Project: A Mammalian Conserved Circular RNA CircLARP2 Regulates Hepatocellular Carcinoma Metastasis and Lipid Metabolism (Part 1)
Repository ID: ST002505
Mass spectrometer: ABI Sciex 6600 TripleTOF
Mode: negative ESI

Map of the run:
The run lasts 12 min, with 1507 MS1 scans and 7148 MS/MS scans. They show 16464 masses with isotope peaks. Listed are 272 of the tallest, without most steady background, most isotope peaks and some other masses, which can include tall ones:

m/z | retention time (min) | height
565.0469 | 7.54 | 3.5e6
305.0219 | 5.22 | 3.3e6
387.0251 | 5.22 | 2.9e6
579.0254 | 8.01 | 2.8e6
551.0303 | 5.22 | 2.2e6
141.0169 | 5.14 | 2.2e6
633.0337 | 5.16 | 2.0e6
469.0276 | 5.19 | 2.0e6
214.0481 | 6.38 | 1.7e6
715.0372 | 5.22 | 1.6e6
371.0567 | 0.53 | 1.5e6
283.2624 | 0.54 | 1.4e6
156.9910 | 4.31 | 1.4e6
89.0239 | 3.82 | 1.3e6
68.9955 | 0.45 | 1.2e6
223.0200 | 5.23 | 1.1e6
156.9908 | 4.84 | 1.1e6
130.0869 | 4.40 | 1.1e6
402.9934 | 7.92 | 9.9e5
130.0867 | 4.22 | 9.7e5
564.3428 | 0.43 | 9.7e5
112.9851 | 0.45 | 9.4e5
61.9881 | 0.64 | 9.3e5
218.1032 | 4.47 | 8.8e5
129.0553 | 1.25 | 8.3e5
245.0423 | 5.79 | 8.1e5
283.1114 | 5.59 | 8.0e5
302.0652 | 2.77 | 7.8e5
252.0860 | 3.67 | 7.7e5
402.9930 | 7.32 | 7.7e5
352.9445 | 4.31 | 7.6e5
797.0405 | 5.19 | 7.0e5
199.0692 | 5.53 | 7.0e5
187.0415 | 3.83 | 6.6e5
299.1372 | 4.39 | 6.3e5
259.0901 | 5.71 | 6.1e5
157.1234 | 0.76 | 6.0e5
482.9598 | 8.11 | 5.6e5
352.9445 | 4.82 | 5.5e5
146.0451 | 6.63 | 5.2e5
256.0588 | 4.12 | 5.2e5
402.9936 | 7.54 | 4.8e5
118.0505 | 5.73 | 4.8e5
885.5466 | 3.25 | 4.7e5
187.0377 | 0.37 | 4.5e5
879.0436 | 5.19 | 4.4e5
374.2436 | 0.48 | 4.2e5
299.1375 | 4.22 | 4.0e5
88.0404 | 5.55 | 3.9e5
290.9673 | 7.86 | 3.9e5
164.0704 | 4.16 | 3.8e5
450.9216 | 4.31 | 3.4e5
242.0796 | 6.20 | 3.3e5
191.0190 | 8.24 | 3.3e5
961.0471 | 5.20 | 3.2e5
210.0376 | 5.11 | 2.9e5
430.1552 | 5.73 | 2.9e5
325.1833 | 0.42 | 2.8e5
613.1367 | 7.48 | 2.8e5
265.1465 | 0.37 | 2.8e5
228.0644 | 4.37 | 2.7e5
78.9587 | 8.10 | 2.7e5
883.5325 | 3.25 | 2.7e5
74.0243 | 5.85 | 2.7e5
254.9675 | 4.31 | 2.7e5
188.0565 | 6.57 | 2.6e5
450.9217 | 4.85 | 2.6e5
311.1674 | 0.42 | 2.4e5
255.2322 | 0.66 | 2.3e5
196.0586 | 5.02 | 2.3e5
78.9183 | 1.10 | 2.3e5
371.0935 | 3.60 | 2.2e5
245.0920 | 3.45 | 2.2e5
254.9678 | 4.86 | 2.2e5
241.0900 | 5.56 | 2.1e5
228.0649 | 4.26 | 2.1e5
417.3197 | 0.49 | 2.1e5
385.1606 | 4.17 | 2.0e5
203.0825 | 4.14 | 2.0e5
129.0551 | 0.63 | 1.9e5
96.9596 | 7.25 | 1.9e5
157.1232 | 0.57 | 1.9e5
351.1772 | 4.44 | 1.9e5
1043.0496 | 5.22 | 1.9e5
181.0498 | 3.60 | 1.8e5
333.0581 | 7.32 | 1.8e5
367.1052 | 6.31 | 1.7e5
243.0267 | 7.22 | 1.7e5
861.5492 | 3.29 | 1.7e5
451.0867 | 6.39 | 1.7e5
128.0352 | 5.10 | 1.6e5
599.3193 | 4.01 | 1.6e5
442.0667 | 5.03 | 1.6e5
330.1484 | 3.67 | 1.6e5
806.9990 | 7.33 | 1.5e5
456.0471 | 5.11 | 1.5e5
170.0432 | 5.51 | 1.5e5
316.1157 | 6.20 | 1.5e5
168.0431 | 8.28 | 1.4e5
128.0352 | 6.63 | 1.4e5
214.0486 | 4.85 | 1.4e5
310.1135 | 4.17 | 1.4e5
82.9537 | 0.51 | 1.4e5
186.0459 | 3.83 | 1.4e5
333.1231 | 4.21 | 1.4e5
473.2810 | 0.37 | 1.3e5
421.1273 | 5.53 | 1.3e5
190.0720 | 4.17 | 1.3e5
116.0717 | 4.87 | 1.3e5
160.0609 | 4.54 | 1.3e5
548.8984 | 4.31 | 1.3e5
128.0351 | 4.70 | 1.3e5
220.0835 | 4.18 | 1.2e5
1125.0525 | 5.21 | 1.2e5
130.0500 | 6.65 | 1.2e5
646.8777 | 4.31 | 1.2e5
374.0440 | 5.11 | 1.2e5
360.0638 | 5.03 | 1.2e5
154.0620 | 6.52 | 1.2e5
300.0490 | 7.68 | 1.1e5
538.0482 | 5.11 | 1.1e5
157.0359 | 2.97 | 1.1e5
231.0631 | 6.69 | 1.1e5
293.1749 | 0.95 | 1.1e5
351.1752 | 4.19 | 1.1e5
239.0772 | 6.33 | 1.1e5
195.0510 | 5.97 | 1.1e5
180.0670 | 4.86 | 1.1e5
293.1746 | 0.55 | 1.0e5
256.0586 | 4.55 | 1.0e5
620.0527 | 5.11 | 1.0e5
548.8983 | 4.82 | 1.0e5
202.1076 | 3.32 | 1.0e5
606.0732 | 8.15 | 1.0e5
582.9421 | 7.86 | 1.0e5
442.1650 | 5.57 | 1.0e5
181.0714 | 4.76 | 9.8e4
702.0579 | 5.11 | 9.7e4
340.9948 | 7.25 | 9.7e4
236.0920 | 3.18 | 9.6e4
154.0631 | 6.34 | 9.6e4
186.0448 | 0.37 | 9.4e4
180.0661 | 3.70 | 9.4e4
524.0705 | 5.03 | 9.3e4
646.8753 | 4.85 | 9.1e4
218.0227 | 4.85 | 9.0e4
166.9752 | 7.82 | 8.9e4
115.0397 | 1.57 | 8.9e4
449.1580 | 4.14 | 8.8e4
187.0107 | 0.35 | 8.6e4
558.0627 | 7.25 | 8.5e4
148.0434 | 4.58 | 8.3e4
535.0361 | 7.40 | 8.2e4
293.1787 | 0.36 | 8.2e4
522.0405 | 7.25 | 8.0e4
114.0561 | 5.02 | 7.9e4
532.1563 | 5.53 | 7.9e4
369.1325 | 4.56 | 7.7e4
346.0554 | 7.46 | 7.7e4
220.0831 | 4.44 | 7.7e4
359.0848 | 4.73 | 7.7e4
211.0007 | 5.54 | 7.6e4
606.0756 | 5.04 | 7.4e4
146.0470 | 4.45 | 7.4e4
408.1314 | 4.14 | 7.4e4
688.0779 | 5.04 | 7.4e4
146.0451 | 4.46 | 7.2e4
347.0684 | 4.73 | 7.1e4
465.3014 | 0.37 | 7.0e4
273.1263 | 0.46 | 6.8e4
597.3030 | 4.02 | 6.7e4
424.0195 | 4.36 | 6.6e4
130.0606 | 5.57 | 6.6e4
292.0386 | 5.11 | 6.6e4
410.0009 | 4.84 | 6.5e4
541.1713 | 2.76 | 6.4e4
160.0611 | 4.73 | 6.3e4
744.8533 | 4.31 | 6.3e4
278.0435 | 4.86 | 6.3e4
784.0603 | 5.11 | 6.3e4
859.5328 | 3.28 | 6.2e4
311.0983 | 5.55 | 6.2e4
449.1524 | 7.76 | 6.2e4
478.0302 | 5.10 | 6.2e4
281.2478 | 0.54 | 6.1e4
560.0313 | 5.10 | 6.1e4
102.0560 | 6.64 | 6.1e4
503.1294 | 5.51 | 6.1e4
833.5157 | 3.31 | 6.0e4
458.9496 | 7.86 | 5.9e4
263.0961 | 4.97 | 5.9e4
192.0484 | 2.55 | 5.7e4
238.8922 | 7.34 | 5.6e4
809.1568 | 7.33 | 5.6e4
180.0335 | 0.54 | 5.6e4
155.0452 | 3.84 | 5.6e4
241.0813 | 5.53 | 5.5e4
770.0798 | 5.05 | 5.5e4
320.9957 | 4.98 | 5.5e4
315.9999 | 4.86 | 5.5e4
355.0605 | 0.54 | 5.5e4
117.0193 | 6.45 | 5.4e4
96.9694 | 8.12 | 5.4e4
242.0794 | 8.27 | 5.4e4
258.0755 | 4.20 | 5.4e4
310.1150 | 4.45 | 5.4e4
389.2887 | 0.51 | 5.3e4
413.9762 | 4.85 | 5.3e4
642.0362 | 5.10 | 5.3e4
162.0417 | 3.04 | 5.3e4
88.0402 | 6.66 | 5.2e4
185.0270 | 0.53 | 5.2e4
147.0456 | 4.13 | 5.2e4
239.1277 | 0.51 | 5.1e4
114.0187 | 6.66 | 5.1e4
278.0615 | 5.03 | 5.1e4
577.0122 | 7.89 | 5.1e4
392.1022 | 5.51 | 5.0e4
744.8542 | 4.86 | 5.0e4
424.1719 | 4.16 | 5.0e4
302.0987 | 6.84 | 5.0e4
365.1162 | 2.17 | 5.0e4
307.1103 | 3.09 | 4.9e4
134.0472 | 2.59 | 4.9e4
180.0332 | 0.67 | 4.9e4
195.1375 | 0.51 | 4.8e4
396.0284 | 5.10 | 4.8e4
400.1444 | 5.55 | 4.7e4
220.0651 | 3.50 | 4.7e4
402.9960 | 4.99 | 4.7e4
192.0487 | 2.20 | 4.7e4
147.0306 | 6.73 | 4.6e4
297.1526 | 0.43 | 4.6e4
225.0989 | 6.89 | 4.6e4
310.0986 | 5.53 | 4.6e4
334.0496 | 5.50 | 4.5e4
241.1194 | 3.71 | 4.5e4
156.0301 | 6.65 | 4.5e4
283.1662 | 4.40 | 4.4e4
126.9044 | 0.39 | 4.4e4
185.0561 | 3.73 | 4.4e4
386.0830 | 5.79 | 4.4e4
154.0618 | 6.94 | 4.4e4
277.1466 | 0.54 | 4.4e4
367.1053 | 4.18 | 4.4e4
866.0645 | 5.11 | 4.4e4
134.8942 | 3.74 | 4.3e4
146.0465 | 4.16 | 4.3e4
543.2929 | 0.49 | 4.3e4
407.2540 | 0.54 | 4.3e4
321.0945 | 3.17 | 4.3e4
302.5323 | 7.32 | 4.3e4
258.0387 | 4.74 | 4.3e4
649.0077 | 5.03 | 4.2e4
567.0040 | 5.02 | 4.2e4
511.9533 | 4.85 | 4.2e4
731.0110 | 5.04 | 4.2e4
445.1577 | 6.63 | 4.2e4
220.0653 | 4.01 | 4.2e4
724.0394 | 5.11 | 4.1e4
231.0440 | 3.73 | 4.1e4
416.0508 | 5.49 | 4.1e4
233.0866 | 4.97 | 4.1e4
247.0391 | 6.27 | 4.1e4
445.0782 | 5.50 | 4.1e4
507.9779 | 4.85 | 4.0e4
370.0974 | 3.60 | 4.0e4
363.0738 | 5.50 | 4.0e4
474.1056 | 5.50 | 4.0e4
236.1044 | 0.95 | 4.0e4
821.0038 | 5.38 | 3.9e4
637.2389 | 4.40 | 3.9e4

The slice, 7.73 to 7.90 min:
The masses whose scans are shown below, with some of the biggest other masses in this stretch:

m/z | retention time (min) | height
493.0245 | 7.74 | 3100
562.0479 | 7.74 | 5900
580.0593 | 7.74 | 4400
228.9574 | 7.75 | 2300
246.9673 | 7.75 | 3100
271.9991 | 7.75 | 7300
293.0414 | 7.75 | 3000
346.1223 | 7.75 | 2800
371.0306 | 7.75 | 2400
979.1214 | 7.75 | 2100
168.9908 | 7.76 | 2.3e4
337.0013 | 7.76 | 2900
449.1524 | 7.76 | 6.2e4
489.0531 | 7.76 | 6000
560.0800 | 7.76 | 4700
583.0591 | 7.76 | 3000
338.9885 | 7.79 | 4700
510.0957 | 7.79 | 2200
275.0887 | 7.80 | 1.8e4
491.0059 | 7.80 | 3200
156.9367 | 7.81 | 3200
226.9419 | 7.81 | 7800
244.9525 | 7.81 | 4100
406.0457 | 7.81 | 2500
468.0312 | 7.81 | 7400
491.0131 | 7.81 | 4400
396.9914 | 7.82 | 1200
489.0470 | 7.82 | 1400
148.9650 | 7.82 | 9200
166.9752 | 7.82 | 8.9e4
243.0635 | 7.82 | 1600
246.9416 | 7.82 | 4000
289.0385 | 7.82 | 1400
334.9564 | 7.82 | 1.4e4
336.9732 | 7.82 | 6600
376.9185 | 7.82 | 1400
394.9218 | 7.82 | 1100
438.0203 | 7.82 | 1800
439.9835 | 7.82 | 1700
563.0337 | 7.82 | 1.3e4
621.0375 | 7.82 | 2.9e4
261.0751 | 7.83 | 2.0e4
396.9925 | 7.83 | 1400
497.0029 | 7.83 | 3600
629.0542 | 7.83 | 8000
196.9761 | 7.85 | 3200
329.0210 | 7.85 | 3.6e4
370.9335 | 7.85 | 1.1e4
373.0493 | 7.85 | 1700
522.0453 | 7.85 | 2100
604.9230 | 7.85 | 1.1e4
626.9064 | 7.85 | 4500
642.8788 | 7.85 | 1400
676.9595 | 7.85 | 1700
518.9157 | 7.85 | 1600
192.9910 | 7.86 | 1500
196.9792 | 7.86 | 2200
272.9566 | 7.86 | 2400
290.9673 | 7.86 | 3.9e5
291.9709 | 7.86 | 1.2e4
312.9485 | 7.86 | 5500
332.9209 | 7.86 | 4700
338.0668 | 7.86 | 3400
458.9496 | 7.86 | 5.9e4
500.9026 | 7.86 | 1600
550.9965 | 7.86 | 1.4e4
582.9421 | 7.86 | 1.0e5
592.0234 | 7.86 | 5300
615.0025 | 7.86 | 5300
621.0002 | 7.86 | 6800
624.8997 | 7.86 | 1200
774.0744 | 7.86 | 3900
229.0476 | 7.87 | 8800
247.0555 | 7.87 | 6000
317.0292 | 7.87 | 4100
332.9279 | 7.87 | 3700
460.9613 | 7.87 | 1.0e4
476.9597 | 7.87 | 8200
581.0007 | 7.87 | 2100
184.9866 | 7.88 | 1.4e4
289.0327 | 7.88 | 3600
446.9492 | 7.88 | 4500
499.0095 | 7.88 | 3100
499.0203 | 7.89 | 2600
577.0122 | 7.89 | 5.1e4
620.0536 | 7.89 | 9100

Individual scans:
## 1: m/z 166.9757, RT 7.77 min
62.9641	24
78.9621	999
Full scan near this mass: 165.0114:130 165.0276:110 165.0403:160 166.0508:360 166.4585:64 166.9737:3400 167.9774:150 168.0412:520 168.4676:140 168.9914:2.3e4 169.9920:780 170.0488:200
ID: Best ion formula, uncertain: C3H4O6P-. This ion alone may not settle the call. Some main peaks are unassigned, so the spectrum may be mixed.

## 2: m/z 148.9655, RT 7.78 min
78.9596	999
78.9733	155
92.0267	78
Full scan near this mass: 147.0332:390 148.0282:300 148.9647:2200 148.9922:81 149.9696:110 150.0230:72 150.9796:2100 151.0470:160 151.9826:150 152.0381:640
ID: Likely formula C3H5O6P ([M-H-H2O]-, ion C3H2O5P-). This ion alone may not settle the call. Estimated probability 0.78.

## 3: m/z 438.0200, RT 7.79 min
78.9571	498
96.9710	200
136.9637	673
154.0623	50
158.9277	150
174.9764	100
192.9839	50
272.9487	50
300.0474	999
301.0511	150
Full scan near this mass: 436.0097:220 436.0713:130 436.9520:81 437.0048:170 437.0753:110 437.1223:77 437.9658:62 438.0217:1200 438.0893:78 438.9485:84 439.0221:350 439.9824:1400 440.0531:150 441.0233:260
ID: Likely inorganic or metal-containing ion. Estimated probability 0.80.

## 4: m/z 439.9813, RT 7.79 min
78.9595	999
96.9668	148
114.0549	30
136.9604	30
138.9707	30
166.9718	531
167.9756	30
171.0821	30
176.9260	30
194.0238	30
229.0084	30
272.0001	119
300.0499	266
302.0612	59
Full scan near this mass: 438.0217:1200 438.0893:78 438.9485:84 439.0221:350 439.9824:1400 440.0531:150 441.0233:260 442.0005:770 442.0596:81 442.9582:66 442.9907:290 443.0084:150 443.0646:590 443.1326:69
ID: Likely inorganic or metal-containing ion. Estimated probability 0.80.

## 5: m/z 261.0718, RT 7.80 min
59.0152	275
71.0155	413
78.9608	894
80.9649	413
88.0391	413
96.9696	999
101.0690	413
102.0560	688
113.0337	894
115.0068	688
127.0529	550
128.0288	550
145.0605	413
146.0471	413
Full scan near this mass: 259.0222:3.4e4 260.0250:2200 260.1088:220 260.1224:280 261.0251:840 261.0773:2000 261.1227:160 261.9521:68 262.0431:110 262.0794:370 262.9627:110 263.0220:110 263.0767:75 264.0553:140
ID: The ion is C9H13N2O7-. This scan alone may not settle the call.

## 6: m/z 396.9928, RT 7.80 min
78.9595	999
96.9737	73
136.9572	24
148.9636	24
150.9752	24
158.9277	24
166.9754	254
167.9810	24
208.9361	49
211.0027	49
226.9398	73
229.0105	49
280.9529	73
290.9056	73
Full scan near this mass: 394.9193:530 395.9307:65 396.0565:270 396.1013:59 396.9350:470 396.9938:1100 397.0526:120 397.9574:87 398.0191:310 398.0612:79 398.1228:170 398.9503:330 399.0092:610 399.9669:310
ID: Likely inorganic or metal-containing ion. This scan alone may not settle the call. Estimated probability 0.78.

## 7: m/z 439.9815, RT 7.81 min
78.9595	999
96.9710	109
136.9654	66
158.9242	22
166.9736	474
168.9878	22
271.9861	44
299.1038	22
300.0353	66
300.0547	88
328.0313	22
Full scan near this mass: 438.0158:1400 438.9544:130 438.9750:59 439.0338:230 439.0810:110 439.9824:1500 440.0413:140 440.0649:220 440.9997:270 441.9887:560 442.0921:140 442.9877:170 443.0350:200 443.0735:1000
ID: Likely inorganic or metal-containing ion. Estimated probability 0.80.

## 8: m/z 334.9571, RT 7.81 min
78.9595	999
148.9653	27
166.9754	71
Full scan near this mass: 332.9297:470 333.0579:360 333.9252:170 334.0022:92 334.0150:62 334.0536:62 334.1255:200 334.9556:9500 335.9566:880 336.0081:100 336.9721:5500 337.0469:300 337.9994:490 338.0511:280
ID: Appears at about the same time as scan 2, and together they fit one molecule, C3H5O6P, as [M-H-H2O]- there and [2M-H]- here. That would make the ion C6H9O12P2-.
Structure candidates for C3H5O6P [2M-H]-, most likely first: Phosphoenolpyruvate, C=C(OP(=O)(O)O)C(=O)O 0.28; O=P12OC(CO)C(O)(O1)O2 0.05; (1-hydroxy-3-oxoprop-1-en-2-yl) dihydrogen phosphate, O=CC(=CO)OP(=O)(O)O 0.04; CC1(O)OP2(=O)OC1(O)O2 0.03; none of these 0.60

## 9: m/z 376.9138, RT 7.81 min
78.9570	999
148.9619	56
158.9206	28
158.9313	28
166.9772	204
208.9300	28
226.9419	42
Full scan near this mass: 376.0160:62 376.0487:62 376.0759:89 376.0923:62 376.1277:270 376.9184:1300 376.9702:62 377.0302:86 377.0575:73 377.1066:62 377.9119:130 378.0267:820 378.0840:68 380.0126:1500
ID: Likely inorganic or metal-containing ion. This scan alone may not settle the call. Estimated probability 0.78.

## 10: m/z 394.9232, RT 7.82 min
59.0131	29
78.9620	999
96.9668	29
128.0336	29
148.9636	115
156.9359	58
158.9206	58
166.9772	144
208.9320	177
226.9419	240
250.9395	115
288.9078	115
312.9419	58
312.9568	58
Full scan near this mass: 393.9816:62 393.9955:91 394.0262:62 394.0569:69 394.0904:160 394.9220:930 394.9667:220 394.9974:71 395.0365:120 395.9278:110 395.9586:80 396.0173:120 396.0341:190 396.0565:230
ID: Likely inorganic or metal-containing ion. Estimated probability 0.80.

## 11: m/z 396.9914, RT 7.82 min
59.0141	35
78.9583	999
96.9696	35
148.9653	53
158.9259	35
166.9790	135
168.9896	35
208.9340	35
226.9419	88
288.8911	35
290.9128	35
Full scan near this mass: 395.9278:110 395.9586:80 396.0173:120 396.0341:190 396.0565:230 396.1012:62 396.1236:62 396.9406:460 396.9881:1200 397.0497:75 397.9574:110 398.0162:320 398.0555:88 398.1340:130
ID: Likely inorganic or metal-containing ion. Estimated probability 0.80.

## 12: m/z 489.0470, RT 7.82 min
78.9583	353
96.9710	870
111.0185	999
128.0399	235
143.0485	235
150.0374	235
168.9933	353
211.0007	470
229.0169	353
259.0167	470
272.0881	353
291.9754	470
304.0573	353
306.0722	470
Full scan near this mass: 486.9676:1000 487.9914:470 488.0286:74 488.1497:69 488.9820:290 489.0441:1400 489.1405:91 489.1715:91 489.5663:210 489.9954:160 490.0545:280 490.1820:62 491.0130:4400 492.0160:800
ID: Small ions: 111.0185 C4H3N2O2-. Candidate ion formulas, none certain: C12H19N4O13P2- 0.17. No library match.

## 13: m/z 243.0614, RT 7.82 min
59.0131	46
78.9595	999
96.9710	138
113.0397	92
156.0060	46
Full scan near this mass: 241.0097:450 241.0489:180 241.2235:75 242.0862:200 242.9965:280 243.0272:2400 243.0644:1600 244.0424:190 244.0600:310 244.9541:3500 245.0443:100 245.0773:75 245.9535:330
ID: Best ion formula, uncertain: C9H11N2O6-. This ion alone may not settle the call. Some main peaks are unassigned, so the spectrum may be mixed.

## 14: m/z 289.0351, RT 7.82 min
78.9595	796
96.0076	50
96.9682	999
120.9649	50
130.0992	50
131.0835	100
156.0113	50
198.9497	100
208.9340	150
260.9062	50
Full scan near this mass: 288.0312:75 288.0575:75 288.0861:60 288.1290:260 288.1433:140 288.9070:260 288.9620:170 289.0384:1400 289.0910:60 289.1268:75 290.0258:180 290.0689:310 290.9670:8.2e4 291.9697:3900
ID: Fragment formulas: 96.9682 H2O4P-, 78.9595 O3P-. Likely formula C7H15O10P ([M-H]-, ion C7H14O10P-). Estimated probability 0.88.
Structure candidates, most likely first: glycero-manno-heptose 7-phosphate, O=P(O)(O)OCC(O)C1OC(O)C(O)C(O)C1O as [M-H]- 0.14; Sedoheptulose 7-phosphate, O=C(CO)C(O)C(O)C(O)C(O)COP(=O)(O)O as [M-H]- 0.09; COC(C(O)C(=O)OP(=O)(O)O)C(O)C(O)CO as [M-H]- 0.07; Ribulose 5-phosphate, O=C(CO)C(O)C(O)COP(=O)(O)O as [M+CH3COO]- 0.07; glycero-manno-heptose 1-phosphate, O=P(O)(O)OC1OC(C(O)CO)C(O)C(O)C1O as [M-H]- 0.05; none of these 0.58

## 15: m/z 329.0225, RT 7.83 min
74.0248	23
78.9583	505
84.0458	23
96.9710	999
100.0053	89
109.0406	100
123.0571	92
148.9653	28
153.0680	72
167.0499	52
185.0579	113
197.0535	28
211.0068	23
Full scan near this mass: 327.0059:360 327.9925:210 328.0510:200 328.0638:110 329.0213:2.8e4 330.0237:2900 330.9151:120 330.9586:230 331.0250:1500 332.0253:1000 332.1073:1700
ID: Fragments: 167.0499 C4H11N2O3S-, 100.0053 C3H2NO3-, 96.9710 H2O4P-, 78.9583 O3P-. Likely formula C8H15N2O8PS ([M-H]-, ion C8H14N2O8PS-). Estimated probability 0.88. Class: Carboxylic acids and derivatives.
Structure candidates for C8H15N2O8PS [M-H]-, most likely first: O=C(O)CNC(=O)C(CS)NC(=O)CCOP(=O)(O)O (in silico) 0.16; none of these 0.84

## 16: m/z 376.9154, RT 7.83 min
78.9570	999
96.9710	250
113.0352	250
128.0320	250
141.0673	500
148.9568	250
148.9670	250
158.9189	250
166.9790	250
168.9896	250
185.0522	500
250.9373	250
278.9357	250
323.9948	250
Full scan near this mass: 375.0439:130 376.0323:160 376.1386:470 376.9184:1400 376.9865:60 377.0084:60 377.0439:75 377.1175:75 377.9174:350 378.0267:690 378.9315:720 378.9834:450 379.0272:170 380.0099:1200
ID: Likely inorganic or metal-containing ion. This scan alone may not settle the call. Estimated probability 0.78.

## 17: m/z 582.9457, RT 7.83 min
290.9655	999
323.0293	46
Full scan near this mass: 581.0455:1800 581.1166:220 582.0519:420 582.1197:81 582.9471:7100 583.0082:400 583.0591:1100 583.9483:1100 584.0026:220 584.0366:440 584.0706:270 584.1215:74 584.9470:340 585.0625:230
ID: Likely inorganic or metal-containing ion. Estimated probability 0.80.

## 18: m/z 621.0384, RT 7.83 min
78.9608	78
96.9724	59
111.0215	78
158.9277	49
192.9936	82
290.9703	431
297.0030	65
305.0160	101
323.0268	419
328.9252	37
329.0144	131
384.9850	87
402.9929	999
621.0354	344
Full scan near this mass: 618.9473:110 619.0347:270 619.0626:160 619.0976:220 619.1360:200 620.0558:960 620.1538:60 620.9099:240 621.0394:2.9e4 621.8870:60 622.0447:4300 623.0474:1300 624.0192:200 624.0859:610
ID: Likely formula C17H24N2O19P2 ([M-H]-, ion C17H23N2O19P2-). Estimated probability 0.89. Class: Pyrimidine nucleotides.
Structure candidates for C17H24N2O19P2 [M-H]-, most likely first: CC(=O)OC1C(O)C(OP(=O)(O)OP(=O)(O)OCC2OC(n3ccc(=O)[nH]c3=O)C(O)C2O)OC(C(=O)O)C1O (in silico) 0.11; CC(=O)OC1C(C(=O)O)OC(OP(=O)(O)OP(=O)(O)OCC2OC(n3ccc(=O)[nH]c3=O)C(O)C2O)C(O)C1O (in silico) 0.05; CC(=O)OC1C(OP(=O)(O)OP(=O)(O)OCC2OC(n3ccc(=O)[nH]c3=O)C(O)C2O)OC(C(=O)O)C(O)C1O (in silico) 0.03; none of these 0.81

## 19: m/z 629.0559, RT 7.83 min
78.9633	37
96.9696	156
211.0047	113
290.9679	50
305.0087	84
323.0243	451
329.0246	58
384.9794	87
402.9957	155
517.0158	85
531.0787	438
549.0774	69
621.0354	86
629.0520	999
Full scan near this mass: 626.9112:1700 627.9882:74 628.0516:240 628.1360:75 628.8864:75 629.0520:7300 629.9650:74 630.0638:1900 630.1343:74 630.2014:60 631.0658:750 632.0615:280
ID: Mass differences fit H3PO4 to 531.0787. Peaks explained: 531.0787 C18H20N4O13P-, 96.9696 H2O4P-. Tentatively O=c1ccn(C2OC(COP(=O)(O)OC3C(OP(=O)(O)O)C(CO)OC3n3ccc(=O)[nH]c3=O)C(O)C2O)c(=O)[nH]1 or a related isomer (C18H24N4O17P2, [M-H]-). Estimated probability 0.51.

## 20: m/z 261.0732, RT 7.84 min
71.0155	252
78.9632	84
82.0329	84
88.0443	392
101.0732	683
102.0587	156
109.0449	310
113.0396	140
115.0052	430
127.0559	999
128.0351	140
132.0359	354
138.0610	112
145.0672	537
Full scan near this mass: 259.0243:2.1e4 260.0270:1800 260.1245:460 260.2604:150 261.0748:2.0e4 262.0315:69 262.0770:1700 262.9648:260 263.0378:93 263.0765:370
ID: The ion is C9H13N2O7-. This scan alone may not settle the call. Some main peaks are unassigned, so the spectrum may be mixed.

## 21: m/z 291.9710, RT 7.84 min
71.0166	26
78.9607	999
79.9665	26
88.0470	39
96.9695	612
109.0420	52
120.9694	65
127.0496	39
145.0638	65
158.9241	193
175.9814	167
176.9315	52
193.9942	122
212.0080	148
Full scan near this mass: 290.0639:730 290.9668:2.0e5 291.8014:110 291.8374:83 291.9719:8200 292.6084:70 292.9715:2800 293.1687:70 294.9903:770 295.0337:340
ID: Likely inorganic or metal-containing ion. Estimated probability 0.80.

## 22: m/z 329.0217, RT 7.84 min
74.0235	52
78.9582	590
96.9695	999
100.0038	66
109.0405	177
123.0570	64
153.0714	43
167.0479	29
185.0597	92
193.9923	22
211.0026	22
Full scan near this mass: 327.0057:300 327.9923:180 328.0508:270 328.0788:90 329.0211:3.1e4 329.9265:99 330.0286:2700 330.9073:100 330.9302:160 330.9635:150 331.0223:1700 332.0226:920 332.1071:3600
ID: Assigned ions: 109.0405 C5H5N2O-, 100.0038 C3H2NO3-, 96.9695 H2O4P-, 78.9582 O3P-, 74.0235 C2H4NO2-. Likely formula C8H15N2O8PS ([M-H]-, ion C8H14N2O8PS-). Estimated probability 0.88. Class: Carboxylic acids and derivatives.
Structure candidates for C8H15N2O8PS [M-H]-, most likely first: O=C(O)CNC(=O)C(CS)NC(=O)CCOP(=O)(O)O (in silico) 0.16; none of these 0.84

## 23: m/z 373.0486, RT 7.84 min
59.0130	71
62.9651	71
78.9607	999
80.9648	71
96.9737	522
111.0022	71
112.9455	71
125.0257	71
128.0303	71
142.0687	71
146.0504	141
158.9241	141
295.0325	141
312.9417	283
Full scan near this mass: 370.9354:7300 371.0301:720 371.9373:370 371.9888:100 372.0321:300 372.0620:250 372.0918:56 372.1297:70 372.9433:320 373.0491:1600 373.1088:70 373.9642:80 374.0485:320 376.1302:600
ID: Likely inorganic or metal-containing ion. Estimated probability 0.65.

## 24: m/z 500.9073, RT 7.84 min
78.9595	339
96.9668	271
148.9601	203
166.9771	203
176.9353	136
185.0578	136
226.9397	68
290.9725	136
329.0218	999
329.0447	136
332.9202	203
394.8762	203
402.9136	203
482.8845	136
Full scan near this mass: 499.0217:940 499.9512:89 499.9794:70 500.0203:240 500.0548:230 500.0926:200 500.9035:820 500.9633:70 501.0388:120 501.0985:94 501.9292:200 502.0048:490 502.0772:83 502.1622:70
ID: Likely inorganic or metal-containing ion. Estimated probability 0.65.

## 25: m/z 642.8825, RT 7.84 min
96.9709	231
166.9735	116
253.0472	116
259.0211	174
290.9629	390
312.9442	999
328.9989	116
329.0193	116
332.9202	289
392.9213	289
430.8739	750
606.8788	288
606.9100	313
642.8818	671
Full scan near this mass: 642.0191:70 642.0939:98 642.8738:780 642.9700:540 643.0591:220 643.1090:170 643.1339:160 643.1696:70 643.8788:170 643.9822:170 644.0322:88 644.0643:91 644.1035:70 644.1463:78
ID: Likely inorganic or metal-containing ion. Estimated probability 0.65.

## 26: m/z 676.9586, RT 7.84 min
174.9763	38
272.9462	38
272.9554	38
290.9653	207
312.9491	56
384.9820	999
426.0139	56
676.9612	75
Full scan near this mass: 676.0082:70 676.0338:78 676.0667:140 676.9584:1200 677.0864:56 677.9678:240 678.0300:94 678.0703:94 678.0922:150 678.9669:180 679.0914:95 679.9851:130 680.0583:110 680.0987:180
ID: Likely inorganic or metal-containing ion. Estimated probability 0.80.

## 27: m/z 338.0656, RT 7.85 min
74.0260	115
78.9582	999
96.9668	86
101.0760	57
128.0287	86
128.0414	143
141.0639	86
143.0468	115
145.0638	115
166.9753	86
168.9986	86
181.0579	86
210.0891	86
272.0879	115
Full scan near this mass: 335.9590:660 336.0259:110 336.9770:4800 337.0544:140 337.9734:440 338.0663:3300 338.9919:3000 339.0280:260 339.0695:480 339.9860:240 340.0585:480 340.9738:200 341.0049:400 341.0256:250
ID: Best ion formula, uncertain: C10H16N3O8S-. This scan alone may not settle the call. Some main peaks are unassigned, so the spectrum may be mixed.

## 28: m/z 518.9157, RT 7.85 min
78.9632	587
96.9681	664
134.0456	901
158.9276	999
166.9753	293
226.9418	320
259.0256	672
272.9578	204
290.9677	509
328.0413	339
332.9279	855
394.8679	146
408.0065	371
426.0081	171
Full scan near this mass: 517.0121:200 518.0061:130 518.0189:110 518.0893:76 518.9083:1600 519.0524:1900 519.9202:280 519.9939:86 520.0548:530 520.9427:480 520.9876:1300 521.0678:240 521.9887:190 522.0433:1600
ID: Likely inorganic or metal-containing ion. Estimated probability 0.65.

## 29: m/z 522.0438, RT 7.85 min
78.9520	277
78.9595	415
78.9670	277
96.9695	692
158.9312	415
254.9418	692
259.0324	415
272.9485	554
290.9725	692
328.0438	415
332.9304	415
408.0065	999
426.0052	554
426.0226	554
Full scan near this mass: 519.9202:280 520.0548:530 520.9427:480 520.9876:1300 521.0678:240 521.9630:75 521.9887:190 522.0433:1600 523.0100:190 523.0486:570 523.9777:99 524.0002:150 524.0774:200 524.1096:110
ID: Likely inorganic or metal-containing ion. Estimated probability 0.65.

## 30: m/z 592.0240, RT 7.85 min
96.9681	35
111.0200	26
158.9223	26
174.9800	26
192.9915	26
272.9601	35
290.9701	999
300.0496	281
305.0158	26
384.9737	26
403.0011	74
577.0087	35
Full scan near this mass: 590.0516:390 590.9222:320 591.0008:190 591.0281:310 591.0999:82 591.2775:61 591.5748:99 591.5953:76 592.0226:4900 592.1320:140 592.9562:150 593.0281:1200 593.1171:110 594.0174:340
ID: Likely inorganic or metal-containing ion. Estimated probability 0.80.

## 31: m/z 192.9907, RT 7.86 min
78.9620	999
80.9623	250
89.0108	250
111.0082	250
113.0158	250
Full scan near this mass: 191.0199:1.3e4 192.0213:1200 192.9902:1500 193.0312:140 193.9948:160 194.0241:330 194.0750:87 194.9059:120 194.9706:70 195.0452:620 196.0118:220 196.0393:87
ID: The ion is C5H6O6P-. This ion alone may not settle the call. Some main peaks are unassigned, so the spectrum may be mixed.

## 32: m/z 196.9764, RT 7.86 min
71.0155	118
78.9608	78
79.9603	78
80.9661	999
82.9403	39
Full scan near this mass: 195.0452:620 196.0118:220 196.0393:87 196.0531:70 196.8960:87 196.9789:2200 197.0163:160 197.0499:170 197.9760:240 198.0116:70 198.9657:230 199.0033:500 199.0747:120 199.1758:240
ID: Peaks explained: 80.9661 HO3S-, 71.0155 C3H3O2-. Likely formula C4H6O7S ([M-H]-, ion C4H5O7S-). Estimated probability 0.97.
Structure candidates for C4H6O7S [M-H]-, most likely first: Sulfosuccinic acid, O=C(O)CC(C(=O)O)S(=O)(=O)O 0.47; none of these 0.53

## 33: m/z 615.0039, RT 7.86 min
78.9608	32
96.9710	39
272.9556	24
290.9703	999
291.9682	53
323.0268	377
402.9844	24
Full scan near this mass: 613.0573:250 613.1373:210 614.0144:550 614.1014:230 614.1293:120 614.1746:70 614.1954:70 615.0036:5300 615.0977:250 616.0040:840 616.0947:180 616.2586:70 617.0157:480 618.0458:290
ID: Best ion formula, uncertain: C14H22N2O19P3-. Estimated probability 0.89. Class: Pyrimidine nucleotides.

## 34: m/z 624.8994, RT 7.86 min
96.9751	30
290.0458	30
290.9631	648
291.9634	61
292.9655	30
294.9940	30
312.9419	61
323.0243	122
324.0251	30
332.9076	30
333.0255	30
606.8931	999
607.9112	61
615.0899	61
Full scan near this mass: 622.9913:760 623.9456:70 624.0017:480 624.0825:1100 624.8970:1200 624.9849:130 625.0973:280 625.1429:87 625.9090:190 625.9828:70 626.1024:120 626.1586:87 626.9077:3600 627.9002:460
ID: Likely inorganic or metal-containing ion. Estimated probability 0.65.

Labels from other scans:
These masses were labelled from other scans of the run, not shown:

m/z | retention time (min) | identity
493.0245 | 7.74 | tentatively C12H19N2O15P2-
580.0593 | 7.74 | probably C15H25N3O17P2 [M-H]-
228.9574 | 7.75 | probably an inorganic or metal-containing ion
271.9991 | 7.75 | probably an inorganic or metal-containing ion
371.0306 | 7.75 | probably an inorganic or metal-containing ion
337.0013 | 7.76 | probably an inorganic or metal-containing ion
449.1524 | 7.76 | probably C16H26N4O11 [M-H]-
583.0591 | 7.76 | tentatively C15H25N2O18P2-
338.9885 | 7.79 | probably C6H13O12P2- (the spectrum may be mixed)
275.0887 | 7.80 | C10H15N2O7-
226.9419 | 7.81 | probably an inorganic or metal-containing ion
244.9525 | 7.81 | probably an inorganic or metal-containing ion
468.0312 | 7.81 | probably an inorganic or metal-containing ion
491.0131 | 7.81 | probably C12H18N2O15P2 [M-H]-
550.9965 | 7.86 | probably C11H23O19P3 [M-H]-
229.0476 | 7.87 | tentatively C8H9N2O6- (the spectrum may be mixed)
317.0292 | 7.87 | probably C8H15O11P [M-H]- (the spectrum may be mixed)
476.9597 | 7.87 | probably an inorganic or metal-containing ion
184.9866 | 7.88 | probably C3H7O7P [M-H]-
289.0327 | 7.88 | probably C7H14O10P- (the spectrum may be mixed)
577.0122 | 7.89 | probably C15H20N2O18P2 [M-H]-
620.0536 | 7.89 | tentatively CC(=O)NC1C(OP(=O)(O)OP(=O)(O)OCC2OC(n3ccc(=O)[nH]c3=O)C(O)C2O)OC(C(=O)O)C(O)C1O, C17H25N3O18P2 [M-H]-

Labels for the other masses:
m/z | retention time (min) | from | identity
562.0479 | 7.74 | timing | probably [M-H-H2O]- of the molecule that gives 580.0593 (C15H25N3O17P2)
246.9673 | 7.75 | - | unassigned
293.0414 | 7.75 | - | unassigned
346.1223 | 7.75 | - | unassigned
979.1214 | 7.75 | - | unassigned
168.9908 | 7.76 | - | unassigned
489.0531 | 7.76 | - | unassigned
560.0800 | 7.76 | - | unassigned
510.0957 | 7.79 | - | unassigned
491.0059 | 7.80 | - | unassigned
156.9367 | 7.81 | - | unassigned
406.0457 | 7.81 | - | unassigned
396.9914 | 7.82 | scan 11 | probably an inorganic or metal-containing ion
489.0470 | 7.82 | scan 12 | unassigned
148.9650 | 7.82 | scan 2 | probably C3H5O6P [M-H-H2O]-
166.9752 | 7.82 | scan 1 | tentatively C3H4O6P- (the spectrum may be mixed)
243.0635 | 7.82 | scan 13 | tentatively C9H11N2O6- (the spectrum may be mixed)
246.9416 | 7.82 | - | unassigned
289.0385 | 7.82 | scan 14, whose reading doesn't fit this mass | unassigned
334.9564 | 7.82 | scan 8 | tentatively C6H9O12P2-
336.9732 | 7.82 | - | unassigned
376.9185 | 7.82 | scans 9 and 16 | probably an inorganic or metal-containing ion
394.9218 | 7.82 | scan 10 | probably an inorganic or metal-containing ion
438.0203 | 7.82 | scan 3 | probably an inorganic or metal-containing ion
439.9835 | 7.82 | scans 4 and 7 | probably an inorganic or metal-containing ion
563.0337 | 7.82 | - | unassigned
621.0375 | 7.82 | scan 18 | probably C17H24N2O19P2 [M-H]-
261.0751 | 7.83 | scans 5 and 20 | probably C9H13N2O7-
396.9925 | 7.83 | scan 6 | probably an inorganic or metal-containing ion
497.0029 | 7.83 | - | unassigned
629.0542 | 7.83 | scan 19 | tentatively O=c1ccn(C2OC(COP(=O)(O)OC3C(OP(=O)(O)O)C(CO)OC3n3ccc(=O)[nH]c3=O)C(O)C2O)c(=O)[nH]1 or an isomer, C18H24N4O17P2 [M-H]-
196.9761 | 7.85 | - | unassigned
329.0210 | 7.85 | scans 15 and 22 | probably C8H15N2O8PS [M-H]-
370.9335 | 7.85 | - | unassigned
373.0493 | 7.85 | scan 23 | probably an inorganic or metal-containing ion
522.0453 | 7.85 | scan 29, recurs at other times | probably an inorganic or metal-containing ion (perhaps background, or a peak's tail)
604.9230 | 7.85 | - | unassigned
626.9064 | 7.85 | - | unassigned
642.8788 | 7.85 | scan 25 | probably an inorganic or metal-containing ion
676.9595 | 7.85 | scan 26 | probably an inorganic or metal-containing ion
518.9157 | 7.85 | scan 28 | probably an inorganic or metal-containing ion
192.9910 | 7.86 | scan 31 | probably C5H6O6P- (the spectrum may be mixed)
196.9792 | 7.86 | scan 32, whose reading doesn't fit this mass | unassigned
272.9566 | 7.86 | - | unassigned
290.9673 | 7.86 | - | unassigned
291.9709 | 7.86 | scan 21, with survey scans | probably an isotope peak of 290.9673
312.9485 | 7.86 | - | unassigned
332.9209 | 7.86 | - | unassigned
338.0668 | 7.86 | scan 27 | tentatively C10H16N3O8S- (the spectrum may be mixed)
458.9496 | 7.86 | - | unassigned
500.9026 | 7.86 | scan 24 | probably an inorganic or metal-containing ion
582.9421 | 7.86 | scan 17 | probably an inorganic or metal-containing ion
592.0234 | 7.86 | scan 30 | probably an inorganic or metal-containing ion
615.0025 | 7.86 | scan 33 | tentatively C14H22N2O19P3-
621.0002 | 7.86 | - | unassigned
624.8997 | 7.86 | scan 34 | probably an inorganic or metal-containing ion
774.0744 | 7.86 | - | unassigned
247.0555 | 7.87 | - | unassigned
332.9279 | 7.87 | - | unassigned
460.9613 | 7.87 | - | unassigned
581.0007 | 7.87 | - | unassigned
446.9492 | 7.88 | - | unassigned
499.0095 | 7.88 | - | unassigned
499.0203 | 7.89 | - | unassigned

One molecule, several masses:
- At 7.74 min, 2 masses probably come from one molecule, C15H25N3O17P2: 580.0593 [M-H]- and 562.0479 [M-H-H2O]-.